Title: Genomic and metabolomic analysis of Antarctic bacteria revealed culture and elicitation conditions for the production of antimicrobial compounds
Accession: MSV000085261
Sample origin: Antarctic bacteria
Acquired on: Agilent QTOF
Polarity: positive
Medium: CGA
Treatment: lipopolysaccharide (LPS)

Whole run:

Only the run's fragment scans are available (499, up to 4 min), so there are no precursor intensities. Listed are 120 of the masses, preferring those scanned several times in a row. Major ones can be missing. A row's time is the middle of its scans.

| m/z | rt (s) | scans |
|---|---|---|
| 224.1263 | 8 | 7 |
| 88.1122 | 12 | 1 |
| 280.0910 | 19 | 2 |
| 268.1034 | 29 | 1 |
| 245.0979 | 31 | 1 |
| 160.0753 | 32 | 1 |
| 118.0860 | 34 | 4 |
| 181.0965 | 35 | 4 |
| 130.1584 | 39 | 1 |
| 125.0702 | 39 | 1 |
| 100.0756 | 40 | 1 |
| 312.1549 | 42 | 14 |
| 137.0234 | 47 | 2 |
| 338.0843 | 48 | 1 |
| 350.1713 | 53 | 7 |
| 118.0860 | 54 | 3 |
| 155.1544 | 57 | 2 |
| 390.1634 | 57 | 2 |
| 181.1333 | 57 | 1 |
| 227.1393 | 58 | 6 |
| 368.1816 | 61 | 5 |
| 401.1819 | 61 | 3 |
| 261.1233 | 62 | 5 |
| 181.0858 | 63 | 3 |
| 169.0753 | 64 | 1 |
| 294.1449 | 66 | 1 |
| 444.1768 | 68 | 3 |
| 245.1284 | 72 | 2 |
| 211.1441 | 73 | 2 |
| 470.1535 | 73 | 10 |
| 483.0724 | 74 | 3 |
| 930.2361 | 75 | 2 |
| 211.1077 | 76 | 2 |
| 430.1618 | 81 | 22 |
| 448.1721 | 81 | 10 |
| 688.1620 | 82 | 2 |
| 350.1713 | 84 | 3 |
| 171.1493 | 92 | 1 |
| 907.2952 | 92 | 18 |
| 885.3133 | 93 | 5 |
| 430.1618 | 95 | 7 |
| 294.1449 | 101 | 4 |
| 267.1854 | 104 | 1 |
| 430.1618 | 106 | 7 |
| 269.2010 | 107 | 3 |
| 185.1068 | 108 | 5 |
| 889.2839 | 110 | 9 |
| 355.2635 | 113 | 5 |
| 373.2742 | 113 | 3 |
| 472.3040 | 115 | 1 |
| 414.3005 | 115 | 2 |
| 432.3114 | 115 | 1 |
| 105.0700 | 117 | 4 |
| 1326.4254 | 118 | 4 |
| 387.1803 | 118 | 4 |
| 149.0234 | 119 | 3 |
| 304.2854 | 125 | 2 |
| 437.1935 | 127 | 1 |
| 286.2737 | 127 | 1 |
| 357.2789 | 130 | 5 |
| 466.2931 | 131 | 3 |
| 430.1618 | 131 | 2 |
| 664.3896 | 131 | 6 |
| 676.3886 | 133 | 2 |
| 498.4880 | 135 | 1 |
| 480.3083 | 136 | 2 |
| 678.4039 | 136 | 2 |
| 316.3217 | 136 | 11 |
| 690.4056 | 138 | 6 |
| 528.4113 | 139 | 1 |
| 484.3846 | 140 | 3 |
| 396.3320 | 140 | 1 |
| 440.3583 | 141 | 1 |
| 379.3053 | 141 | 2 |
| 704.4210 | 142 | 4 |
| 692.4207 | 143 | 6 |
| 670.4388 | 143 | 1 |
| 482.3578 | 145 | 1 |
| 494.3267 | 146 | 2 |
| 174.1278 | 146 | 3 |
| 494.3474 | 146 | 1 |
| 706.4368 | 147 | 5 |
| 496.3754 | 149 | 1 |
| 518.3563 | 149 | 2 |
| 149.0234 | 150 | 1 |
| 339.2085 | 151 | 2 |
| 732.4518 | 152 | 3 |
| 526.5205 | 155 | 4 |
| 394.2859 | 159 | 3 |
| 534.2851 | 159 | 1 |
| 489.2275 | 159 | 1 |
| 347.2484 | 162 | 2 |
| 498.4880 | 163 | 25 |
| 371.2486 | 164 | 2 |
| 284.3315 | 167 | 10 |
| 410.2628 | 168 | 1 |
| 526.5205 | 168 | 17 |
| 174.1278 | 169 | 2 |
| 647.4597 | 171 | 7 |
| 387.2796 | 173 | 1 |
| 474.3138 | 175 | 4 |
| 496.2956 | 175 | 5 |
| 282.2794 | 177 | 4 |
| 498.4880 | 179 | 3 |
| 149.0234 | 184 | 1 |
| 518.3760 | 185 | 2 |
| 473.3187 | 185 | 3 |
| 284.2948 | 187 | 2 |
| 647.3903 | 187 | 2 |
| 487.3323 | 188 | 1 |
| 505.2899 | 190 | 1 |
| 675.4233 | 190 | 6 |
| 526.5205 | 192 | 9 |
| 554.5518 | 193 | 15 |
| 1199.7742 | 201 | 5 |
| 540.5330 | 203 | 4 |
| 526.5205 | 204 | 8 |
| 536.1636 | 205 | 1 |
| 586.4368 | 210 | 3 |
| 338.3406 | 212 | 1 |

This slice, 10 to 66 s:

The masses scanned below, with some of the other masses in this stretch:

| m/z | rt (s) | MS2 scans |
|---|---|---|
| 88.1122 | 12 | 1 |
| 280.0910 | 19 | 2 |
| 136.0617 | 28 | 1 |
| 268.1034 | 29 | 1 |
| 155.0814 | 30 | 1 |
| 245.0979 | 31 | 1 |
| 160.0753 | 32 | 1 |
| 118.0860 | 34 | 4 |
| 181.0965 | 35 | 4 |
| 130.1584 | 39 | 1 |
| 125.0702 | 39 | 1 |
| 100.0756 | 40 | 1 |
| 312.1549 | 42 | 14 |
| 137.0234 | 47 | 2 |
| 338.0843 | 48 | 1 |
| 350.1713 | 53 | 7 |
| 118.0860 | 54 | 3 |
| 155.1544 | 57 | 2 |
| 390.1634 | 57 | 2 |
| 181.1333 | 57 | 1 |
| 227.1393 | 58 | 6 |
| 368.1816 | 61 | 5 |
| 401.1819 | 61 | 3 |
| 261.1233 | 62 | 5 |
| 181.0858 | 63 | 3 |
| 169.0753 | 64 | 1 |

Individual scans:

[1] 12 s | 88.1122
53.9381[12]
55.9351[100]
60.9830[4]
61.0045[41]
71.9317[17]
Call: Best ion formula, uncertain: C5H14N+. Much of the strong signal is not assigned to this ion.

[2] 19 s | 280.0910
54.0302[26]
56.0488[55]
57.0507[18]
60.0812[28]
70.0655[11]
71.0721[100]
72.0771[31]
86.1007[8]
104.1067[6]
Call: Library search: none. No formula scored well. Small ions: 70.0655 C4H8N+, 60.0812 C3H10N+, 56.0488 C3H6N+.

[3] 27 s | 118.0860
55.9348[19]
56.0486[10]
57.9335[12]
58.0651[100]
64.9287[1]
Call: Ion formula C5H12NO2+; adduct and structure open. Estimated probability 1.00.
Peak formulas, by exact mass:
  56.0486: C3H6N+ (loss of C2H6O2)
  58.0651: C3H8N+ (loss of C2H4O2)

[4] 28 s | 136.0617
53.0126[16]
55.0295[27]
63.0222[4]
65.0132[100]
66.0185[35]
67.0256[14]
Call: Ion formula C5H6N5+; adduct and structure open. May be an in-source fragment. Estimated probability 1.00.
Peak formulas, by exact mass:
  53.0126: C2HN2+ (loss of C3H5N3)
  55.0295: C2H3N2+ (loss of C3H3N3)
  65.0132: C3HN2+ (loss of C2H5N3)

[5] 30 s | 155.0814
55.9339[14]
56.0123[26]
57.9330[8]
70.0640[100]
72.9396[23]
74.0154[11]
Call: Ion C7H11N2O2+, likely [M+H]+ of C7H10N2O2; structure open. Estimated probability 0.80.
Peak formulas, by exact mass:
  56.0123: C2H2NO+ (loss of C5H9NO)
  70.0640: C4H8N+ (loss of C3H3NO2)
Ranked candidates for C7H10N2O2 [M+H]+:
  Cyclo-prolylglycine, O=C1NCC(=O)N2CCCC12 (0.22)
  other (0.78)

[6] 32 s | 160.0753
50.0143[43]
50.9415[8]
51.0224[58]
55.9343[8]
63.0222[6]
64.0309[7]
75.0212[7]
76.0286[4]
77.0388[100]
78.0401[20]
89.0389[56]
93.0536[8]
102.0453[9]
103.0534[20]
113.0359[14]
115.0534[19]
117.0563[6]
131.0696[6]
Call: Ion formula C10H10NO+; adduct and structure open. Estimated probability 1.00.
Peak formulas, by exact mass:
  51.0224: C4H3+
  63.0222: C5H3+ (loss of C5H7NO)
  77.0388: C6H5+ (loss of C4H5NO)
  89.0389: C7H5+ (loss of C3H5NO)
  103.0534: C8H7+ (loss of C2H3NO)
  115.0534: C9H7+ (loss of CH3NO)

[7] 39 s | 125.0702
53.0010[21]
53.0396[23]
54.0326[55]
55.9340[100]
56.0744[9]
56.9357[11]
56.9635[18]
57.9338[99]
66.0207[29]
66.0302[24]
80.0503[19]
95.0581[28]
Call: Best ion formula, uncertain: C6H9N2O+. A better scan would help confirm this. Much of the strong signal is not assigned to this ion.

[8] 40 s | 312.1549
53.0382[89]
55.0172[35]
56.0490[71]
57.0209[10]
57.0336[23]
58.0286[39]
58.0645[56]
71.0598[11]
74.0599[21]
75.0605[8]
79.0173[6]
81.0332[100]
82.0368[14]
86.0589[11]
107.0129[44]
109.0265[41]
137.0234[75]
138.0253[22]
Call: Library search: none. Formula candidates: C14H22N3O5+ 0.26. Small ions: 86.0589 C4H8NO+, 74.0599 C3H8NO+, 71.0598 C3H7N2+, 58.0645 C3H8N+, 58.0286 C2H4NO+, 57.0336 C3H5O+, 56.0490 C3H6N+, 55.0172 C3H3O+.

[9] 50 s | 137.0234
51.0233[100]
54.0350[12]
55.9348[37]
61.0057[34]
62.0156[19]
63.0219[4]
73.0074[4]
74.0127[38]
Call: Ion formula C7H5O3+; adduct and structure open. Estimated probability 0.99.
Peak formulas, by exact mass:
  51.0233: C4H3+ (loss of C3H2O3)
  63.0219: C5H3+ (loss of C2H2O3)
Ranked candidates for C7H4O3 [M+H]+:
  1,3-benzodioxol-2-one, O=c1oc2ccccc2o1 (0.05)
  7,8-dioxabicyclo[4.2.0]octa-1(6),2,4-triene-3-carbaldehyde, O=Cc1ccc2ooc2c1 (0.03)
  1,2-benzodioxol-3-one, O=c1ooc2ccccc12 (0.03)
  7-oxabicyclo[4.1.0]hepta-1,3,5-triene-2-carboxylic acid, O=C(O)c1cccc2c1O2 (0.03)
  other (0.86)

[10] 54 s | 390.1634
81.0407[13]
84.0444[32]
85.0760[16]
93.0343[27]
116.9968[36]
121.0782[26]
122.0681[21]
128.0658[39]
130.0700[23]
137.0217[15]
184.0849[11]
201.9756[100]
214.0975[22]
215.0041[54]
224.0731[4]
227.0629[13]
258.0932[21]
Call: Ion C17H25N3NaO6+, likely [M+Na]+ of C17H25N3O6; structure open. Another ion of the same compound would help confirm this. Estimated probability 0.70.
Peak formulas, by exact mass:
  81.0407: C2H6N2Na+
  84.0444: C4H6NO+
  85.0760: C4H9N2+
  93.0343: C6H5O+
  122.0681: C4H9N3Na+
  214.0975: C12H12N3O+
  227.0629: C7H12N2NaO5+
  258.0932: C9H17NNaO6+

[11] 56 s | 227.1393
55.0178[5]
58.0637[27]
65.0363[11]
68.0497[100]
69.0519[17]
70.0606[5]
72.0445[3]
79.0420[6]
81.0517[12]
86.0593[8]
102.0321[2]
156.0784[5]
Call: [M+H]+ of C11H18N2O3; a weak lead is cyclo(L-Leu-L-4-Hyp), CC(C)CC1NC(=O)C2CC(O)CN2C1=O or something close to it. Estimated probability 0.61. Class: Carboxylic acids and derivatives.
Peak formulas, by exact mass:
  55.0178: C3H3O+
  58.0637: C3H8N+
  68.0497: C4H6N+
  86.0593: C4H8NO+
Ranked candidates for C11H18N2O3 [M+H]+:
  cyclo(L-Leu-L-4-Hyp), CC(C)CC1NC(=O)C2CC(O)CN2C1=O (0.22)
  CC(C)CC1NC(=O)C2C(O)CCN2C1=O (0.06)
  CCC(C)C1NC(=O)C2CC(O)CN2C1=O (0.04)
  CCC(C)C1NC(=O)C2C(O)CCN2C1=O (0.04)
  other (0.64)

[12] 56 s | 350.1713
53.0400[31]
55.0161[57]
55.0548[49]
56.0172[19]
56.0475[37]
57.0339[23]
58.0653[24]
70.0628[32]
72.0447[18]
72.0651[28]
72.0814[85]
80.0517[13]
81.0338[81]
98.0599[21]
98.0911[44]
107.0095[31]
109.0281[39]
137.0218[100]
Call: Best ion formula, uncertain: C17H24N3O5+. Another ion of the same compound would help confirm this. Estimated probability 0.62.
Peak formulas, by exact mass:
  53.0400: C4H5+
  55.0548: C4H7+
  57.0339: C3H5O+
  58.0653: C3H8N+
  72.0447: C3H6NO+
  72.0814: C4H10N+
  81.0338: C5H5O+
  98.0599: C5H8NO+
  109.0281: C6H5O2+
  137.0218: C7H5O3+

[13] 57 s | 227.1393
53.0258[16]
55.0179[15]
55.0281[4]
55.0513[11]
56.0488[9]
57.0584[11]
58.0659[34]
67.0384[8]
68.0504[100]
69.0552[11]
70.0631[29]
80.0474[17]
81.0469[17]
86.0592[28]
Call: [M+H]+ of C11H18N2O3; a weak lead is cyclo(L-Leu-L-4-Hyp), CC(C)CC1NC(=O)C2CC(O)CN2C1=O or something close to it. Estimated probability 0.60. Class: Carboxylic acids and derivatives.
Peak formulas, by exact mass:
  55.0179: C3H3O+
  56.0488: C3H6N+
  58.0659: C3H8N+
  68.0504: C4H6N+
  86.0592: C4H8NO+
Ranked candidates for C11H18N2O3 [M+H]+:
  cyclo(L-Leu-L-4-Hyp), CC(C)CC1NC(=O)C2CC(O)CN2C1=O (0.22)
  CC(C)CC1NC(=O)C2C(O)CCN2C1=O (0.06)
  CCC(C)C1NC(=O)C2CC(O)CN2C1=O (0.04)
  CCC(C)C1NC(=O)C2C(O)CCN2C1=O (0.04)
  other (0.64)

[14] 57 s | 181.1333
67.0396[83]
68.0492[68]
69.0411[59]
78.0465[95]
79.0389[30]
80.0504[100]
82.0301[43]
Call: Ion C10H17N2O+, likely [M+H]+ of C10H16N2O; structure open. Estimated probability 0.84.
Peak formulas, by exact mass:
  68.0492: C4H6N+
  80.0504: C5H6N+
  82.0301: C4H4NO+ (loss of C6H13N)
Ranked candidates for C10H16N2O [M+H]+:
  3-methylidene-1-(1-methylimidazol-4-yl)pentan-1-ol, C=C(CC)CC(O)c1cn(C)cn1 (0.07)
  CON=CC1=CCCN(C2CC2)C1 (0.05)
  N#CCC(O)CCN1C=CCCC1 (in silico) (0.04)
  4-(pyridin-4-ylmethylamino)butan-1-ol, OCCCCNCc1ccncc1 (0.04)
  other (0.80)

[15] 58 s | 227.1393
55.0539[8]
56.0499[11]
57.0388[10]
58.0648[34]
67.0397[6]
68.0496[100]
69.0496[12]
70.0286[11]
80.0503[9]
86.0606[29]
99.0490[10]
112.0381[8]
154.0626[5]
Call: [M+H]+ of C11H18N2O3; a weak lead is cyclo(L-Leu-L-4-Hyp), CC(C)CC1NC(=O)C2CC(O)CN2C1=O or something close to it. Estimated probability 0.61. Class: Carboxylic acids and derivatives.
Peak formulas, by exact mass:
  55.0539: C4H7+
  56.0499: C3H6N+
  58.0648: C3H8N+
  68.0496: C4H6N+
  70.0286: C3H4NO+
  80.0503: C5H6N+
  86.0606: C4H8NO+
  112.0381: C5H6NO2+
Ranked candidates for C11H18N2O3 [M+H]+:
  cyclo(L-Leu-L-4-Hyp), CC(C)CC1NC(=O)C2CC(O)CN2C1=O (0.22)
  CC(C)CC1NC(=O)C2C(O)CCN2C1=O (0.06)
  CCC(C)C1NC(=O)C2CC(O)CN2C1=O (0.04)
  CCC(C)C1NC(=O)C2C(O)CCN2C1=O (0.04)
  other (0.64)

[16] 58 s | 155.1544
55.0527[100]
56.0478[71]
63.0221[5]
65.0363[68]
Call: Best ion formula, uncertain: C9H19N2+. Estimated probability 0.66.
Peak formulas, by exact mass:
  55.0527: C4H7+
  56.0478: C3H6N+ (loss of C6H13N)
  63.0221: C5H3+
Ranked candidates for C9H18N2 [M+H]+:
  2-[5-(aziridin-2-yl)pentyl]aziridine, C(CCC1CN1)CCC1CN1 (0.37)
  2-N,2-N-dimethylspiro[3.3]heptane-2,6-diamine, CN(C)C1CC2(CC(N)C2)C1 (0.03)
  other (0.60)

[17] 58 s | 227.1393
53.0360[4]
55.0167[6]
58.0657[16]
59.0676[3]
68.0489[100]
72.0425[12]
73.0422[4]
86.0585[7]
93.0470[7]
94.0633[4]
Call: [M+H]+ of C11H18N2O3; a weak lead is cyclo(L-Leu-L-4-Hyp), CC(C)CC1NC(=O)C2CC(O)CN2C1=O or something close to it. Estimated probability 0.61. Class: Carboxylic acids and derivatives.
Peak formulas, by exact mass:
  55.0167: C3H3O+
  58.0657: C3H8N+
  68.0489: C4H6N+
  72.0425: C3H6NO+
  86.0585: C4H8NO+
Ranked candidates for C11H18N2O3 [M+H]+:
  cyclo(L-Leu-L-4-Hyp), CC(C)CC1NC(=O)C2CC(O)CN2C1=O (0.22)
  CC(C)CC1NC(=O)C2C(O)CCN2C1=O (0.06)
  CCC(C)C1NC(=O)C2CC(O)CN2C1=O (0.04)
  CCC(C)C1NC(=O)C2C(O)CCN2C1=O (0.04)
  other (0.64)

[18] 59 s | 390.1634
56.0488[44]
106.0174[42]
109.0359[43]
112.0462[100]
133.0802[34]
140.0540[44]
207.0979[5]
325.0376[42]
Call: Ion C17H25N3NaO6+, likely [M+Na]+ of C17H25N3O6; structure open. Another ion of the same compound would help confirm this. Estimated probability 0.70.
Peak formulas, by exact mass:
  56.0488: C3H6N+
  109.0359: C3H6N2NaO+
  140.0540: C3H10NO5+

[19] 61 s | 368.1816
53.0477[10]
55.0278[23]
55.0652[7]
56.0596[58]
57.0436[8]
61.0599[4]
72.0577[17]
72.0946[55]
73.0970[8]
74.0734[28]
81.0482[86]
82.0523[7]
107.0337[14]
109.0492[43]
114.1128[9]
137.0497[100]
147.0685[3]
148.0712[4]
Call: Appears at about the same time as scan 10, and the two masses fit one molecule, C17H25N3O6, as [M+Na]+ there and [M+H]+ here. The ion is then C17H26N3O6+.

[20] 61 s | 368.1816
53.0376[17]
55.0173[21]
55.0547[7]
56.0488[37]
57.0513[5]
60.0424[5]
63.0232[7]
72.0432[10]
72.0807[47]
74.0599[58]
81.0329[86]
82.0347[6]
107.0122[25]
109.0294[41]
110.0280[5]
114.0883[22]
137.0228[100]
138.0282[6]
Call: Elutes with scan 10, and the two masses fit one molecule, C17H25N3O6, as [M+Na]+ there and [M+H]+ here. That would make the ion C17H26N3O6+.
Peak formulas, by exact mass:
  53.0376: C4H5+
  55.0173: C3H3O+
  55.0547: C4H7+
  56.0488: C3H6N+
  63.0232: C5H3+
  72.0432: C3H6NO+
  72.0807: C4H10N+
  74.0599: C3H8NO+
  81.0329: C5H5O+
  109.0294: C6H5O2+
  137.0228: C7H5O3+

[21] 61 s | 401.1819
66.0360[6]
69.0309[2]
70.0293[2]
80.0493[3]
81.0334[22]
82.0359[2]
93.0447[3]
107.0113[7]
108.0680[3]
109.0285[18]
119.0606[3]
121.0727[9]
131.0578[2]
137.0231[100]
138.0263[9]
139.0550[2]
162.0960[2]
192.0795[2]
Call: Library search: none. Formula candidates: C20H25N4O5+ 0.10.

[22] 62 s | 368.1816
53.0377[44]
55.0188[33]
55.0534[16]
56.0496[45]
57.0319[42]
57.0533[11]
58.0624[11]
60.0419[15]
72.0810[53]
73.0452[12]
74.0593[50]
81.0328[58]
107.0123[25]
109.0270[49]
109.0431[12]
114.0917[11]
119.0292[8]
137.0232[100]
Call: Elutes with scan 10, and together they fit one molecule, C17H25N3O6, as [M+Na]+ there and [M+H]+ here. That would make the ion C17H26N3O6+.
Peak formulas, by exact mass:
  53.0377: C4H5+
  55.0188: C3H3O+
  55.0534: C4H7+
  56.0496: C3H6N+
  72.0810: C4H10N+
  74.0593: C3H8NO+
  81.0328: C5H5O+
  109.0270: C6H5O2+
  114.0917: C6H12NO+
  137.0232: C7H5O3+

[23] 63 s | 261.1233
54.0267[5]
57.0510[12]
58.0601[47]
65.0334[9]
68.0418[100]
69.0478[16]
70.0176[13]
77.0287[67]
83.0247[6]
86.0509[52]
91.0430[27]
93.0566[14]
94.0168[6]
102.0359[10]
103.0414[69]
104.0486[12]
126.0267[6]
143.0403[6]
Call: Best ion formula, uncertain: C14H17N2O3+. A better scan would help confirm this. Much of the strong signal is not assigned to this ion.

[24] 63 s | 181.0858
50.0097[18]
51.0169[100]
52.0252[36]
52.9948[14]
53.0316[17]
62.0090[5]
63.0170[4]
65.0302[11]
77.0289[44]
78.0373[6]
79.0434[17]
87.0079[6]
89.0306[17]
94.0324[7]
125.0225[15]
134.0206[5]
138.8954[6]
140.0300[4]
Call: Best ion formula, uncertain: C10H13O3+. Much of the strong signal is not assigned to this ion.

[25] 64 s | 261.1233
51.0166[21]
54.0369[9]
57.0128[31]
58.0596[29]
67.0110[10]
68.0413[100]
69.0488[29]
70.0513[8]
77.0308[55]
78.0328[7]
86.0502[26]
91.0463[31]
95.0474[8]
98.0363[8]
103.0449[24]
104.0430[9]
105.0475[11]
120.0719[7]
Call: Best ion formula, uncertain: C14H17N2O3+. A better scan would help confirm this. Much of the strong signal is not assigned to this ion.

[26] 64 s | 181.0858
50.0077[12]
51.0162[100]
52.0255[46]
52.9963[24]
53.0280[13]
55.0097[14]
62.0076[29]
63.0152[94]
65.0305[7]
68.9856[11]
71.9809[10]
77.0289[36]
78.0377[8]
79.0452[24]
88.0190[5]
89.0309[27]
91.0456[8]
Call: Best ion formula, uncertain: C10H13O3+. Much of the strong signal is not assigned to this ion.

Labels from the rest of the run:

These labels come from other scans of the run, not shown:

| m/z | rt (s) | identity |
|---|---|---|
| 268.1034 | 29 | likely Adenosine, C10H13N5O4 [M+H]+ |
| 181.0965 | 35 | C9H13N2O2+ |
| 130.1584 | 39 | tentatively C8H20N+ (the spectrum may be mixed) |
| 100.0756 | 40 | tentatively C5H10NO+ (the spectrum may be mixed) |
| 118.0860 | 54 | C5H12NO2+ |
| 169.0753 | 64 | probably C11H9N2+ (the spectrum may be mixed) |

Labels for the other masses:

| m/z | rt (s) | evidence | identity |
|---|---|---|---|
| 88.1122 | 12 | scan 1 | tentatively C5H14N+ (the spectrum may be mixed) |
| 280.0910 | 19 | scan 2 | unlabelled |
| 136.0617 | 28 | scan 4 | C5H6N5+ |
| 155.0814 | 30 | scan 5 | probably C7H10N2O2 [M+H]+ |
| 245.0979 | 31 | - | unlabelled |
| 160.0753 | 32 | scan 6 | C10H10NO+ |
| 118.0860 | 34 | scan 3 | C5H12NO2+ |
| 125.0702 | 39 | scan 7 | tentatively C6H9N2O+ (the spectrum may be mixed) |
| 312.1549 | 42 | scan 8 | unlabelled |
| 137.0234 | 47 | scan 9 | C7H5O3+ |
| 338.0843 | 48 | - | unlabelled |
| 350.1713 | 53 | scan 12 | tentatively C17H24N3O5+ |
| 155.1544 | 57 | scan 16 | tentatively C9H19N2+ |
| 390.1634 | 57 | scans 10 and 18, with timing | probably [M+Na]+ of the molecule that gives 368.1816 (C17H25N3O6) |
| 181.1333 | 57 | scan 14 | probably C10H16N2O [M+H]+ |
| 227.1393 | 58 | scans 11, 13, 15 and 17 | tentatively cyclo(L-Leu-L-4-Hyp) or an isomer, C11H18N2O3 [M+H]+ |
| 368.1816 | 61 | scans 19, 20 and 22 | probably C17H25N3O6 [M+H]+ |
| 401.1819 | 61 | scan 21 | unlabelled |
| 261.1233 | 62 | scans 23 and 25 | tentatively C14H17N2O3+ (the spectrum may be mixed) |
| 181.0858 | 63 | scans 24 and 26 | tentatively C10H13O3+ (the spectrum may be mixed) |

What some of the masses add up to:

- At 61 s, 2 masses probably come from one molecule, C17H25N3O6: 368.1816 [M+H]+ and 390.1634 [M+Na]+.